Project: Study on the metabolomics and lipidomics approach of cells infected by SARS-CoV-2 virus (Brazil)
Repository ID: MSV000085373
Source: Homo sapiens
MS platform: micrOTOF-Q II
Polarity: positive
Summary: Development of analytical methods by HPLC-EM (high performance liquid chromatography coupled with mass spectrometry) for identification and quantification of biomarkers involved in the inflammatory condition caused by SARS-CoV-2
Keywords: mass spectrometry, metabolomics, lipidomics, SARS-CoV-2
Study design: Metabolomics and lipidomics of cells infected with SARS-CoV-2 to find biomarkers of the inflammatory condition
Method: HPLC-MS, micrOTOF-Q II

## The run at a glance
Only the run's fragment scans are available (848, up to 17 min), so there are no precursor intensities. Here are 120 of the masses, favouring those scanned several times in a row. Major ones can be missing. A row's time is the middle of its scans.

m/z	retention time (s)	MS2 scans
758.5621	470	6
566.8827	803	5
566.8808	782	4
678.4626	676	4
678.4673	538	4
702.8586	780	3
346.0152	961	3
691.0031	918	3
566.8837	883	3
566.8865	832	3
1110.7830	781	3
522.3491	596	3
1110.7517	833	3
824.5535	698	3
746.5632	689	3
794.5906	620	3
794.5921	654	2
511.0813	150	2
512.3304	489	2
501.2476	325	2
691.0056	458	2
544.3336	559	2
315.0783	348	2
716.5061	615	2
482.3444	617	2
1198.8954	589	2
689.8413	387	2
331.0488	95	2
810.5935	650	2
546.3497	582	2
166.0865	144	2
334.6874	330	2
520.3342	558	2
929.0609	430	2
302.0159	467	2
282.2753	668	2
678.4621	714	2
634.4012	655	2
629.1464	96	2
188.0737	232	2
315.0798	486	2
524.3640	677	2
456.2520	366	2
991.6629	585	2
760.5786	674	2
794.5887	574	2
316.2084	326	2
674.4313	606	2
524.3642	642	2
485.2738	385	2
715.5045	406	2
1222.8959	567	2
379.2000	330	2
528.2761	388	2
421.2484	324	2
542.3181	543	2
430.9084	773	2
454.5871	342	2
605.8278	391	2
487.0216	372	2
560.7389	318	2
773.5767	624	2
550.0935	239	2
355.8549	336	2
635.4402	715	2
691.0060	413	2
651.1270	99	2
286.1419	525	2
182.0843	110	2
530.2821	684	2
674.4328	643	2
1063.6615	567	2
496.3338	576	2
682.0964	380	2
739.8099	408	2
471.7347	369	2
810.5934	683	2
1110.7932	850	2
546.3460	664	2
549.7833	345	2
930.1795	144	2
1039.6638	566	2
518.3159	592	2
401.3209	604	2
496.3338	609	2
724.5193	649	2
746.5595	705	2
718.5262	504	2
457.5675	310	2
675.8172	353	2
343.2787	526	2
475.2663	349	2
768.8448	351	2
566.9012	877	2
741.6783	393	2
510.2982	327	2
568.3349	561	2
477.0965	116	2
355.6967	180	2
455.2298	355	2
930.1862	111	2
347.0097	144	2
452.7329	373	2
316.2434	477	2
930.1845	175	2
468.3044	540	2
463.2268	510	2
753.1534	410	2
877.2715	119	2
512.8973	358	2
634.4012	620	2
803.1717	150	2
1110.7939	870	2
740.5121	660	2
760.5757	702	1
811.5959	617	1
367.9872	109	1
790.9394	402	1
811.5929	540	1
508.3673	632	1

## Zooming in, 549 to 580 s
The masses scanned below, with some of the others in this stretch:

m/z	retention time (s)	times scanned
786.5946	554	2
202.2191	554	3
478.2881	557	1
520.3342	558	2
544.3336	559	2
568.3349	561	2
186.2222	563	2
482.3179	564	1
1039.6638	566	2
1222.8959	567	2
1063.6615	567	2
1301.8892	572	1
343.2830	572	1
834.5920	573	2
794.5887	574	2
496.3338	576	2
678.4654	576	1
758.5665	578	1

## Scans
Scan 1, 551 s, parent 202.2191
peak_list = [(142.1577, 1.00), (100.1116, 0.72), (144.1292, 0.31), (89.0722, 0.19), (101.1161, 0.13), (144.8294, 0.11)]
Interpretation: No annotation.

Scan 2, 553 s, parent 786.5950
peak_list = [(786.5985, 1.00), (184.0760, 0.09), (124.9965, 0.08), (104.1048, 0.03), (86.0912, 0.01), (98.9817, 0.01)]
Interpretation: Composition C44H85NO8P+; not identified further.

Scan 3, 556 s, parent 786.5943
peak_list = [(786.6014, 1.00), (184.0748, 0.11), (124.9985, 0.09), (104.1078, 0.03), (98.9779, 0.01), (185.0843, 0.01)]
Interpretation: Fragments: 184.0748 C12H10NO+, 124.9985 C2H6O4P+. Composition C44H85NO8P+; not identified further. Likely class: Glycerophospholipids.

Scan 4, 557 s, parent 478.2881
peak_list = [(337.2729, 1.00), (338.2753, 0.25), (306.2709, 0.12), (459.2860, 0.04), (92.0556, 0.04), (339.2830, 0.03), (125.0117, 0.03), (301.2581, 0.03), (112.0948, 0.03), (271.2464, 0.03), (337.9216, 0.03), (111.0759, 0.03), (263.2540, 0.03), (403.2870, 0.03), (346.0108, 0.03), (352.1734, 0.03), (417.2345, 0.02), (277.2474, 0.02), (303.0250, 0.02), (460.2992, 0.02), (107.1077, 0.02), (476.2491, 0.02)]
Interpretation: lysophosphatidylethanolamine; LPE 18:2; C23H44NO7P; [M+H]+.

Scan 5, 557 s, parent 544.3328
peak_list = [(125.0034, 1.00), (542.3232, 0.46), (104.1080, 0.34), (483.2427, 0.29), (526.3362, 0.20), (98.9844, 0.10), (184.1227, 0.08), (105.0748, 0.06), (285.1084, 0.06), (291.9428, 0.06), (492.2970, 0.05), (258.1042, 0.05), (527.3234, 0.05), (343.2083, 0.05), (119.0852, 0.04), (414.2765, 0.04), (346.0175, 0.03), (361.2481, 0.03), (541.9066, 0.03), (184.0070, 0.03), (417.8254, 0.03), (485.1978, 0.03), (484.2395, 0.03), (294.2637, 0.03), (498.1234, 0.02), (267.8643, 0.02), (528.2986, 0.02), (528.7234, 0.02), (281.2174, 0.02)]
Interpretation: Best ion formula, uncertain: C28H51NO7P+. This scan alone may not settle the call.

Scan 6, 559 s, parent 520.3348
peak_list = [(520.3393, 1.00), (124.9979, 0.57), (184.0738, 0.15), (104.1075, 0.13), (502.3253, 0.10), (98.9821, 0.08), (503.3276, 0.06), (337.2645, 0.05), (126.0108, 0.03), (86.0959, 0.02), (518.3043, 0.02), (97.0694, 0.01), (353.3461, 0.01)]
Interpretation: Neutral losses: H2O to 502.3253. Composition C26H51NO7P+; not identified further. This scan alone may not settle the call.

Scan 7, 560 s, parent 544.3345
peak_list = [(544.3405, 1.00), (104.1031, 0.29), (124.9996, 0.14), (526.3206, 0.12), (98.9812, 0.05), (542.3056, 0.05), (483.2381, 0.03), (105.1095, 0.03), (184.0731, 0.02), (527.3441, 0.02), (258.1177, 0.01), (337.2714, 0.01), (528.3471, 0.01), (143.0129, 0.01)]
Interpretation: Best ion formula, uncertain: C28H51NO7P+.

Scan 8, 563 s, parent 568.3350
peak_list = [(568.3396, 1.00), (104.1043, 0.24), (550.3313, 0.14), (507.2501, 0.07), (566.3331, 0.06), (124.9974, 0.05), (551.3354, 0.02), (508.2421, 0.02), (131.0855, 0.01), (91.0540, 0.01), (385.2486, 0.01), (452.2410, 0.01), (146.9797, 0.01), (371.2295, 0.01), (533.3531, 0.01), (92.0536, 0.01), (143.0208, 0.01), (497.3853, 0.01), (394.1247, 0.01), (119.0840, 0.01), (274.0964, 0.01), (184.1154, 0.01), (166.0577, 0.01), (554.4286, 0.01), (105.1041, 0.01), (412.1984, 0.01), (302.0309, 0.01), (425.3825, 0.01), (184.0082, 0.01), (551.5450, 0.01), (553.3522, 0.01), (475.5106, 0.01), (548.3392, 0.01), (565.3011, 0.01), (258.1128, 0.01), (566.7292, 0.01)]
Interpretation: Best ion formula, uncertain: C30H51NO7P+.

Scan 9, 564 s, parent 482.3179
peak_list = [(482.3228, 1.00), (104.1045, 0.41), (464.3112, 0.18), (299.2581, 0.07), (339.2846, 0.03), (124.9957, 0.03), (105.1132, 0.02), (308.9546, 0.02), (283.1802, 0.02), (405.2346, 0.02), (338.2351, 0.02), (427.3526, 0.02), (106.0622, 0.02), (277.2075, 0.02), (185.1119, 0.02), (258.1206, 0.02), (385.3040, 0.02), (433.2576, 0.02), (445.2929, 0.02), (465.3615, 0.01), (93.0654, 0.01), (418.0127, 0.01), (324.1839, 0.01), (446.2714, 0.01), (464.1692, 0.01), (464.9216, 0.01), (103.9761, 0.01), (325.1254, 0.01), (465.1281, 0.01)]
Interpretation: Neutral losses: H2O to 464.3112. Small ions: 105.1132 C3H13N4+.

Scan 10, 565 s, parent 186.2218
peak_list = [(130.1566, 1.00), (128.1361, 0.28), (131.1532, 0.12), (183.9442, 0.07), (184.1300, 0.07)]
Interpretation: Best ion formula, uncertain: C12H28N+. This scan alone may not settle the call. Some main peaks are unassigned, so the spectrum may be mixed.

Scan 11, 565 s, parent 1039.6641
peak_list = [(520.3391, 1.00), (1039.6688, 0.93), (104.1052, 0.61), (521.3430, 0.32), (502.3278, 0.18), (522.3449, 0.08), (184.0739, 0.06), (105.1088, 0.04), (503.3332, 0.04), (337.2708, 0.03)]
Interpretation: Composition C52H101N2O14P2+; not identified further. Another ion of the same compound would help confirm this. Some main peaks are unassigned, so the spectrum may be mixed.

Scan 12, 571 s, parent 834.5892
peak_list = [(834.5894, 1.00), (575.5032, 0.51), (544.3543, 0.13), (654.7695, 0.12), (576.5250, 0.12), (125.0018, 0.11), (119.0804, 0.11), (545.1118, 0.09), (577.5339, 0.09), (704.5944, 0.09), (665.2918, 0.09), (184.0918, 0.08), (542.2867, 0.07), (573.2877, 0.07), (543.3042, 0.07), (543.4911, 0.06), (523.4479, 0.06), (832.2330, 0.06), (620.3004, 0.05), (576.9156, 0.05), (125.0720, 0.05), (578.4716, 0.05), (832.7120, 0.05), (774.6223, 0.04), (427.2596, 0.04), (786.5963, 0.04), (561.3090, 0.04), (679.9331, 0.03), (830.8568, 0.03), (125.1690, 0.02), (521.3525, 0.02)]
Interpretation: Best ion formula, uncertain: C48H85NO8P+. This scan alone may not settle the call.

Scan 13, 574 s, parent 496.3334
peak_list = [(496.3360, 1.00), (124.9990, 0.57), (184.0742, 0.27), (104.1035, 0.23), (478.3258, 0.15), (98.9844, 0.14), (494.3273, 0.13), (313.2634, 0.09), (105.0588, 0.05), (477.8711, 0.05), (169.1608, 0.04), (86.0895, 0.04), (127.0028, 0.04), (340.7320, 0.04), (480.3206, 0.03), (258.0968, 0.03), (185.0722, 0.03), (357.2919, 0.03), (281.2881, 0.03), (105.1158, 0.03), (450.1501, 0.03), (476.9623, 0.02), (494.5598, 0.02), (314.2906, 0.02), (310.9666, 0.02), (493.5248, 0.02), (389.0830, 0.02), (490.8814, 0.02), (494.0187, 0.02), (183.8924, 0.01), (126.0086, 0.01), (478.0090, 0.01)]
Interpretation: Composition C24H51NO7P+; not identified further. Likely class: Glycerophospholipids.

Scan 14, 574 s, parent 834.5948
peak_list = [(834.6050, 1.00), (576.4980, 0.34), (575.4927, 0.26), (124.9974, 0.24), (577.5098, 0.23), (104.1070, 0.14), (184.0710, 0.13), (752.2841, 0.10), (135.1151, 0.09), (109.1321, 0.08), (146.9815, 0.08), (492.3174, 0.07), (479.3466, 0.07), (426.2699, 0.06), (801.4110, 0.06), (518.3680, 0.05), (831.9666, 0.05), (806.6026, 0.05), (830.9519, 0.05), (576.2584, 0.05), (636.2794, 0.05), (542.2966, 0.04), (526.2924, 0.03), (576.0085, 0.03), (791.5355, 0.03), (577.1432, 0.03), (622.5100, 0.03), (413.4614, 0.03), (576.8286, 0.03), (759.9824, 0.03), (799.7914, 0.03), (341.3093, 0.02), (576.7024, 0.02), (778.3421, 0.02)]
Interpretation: Neutral losses: CO to 806.6026. Best ion formula, uncertain: C48H85NO8P+. Likely class: Glycerophospholipids.

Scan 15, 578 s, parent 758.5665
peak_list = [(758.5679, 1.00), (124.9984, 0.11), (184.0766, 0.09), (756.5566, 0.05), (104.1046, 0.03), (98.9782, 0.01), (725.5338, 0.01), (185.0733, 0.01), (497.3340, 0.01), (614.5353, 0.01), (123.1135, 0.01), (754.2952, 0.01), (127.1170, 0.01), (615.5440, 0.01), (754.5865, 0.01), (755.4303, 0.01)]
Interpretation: Best ion formula, uncertain: C42H81NO8P+. This scan alone may not settle the call.

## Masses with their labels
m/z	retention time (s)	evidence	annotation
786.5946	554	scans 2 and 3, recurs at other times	probably C44H85NO8P+ (perhaps background, or a peak's tail)
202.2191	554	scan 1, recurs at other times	unknown (perhaps background, or a peak's tail)
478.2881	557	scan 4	LPE 18:2, C23H44NO7P [M+H]+
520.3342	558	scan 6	probably C26H51NO7P+
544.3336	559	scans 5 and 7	tentatively C28H51NO7P+
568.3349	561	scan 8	tentatively C30H51NO7P+
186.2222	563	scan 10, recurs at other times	tentatively C12H28N+ (the spectrum may be mixed) (perhaps background, or a peak's tail)
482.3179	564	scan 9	unknown
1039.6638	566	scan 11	probably C52H101N2O14P2+ (the spectrum may be mixed)
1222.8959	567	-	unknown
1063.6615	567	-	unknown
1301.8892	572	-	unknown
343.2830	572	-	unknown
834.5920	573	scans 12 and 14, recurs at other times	tentatively C48H85NO8P+ (perhaps background, or a peak's tail)
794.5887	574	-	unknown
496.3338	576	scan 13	C24H51NO7P+
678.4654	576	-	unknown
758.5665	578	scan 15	tentatively C42H81NO8P+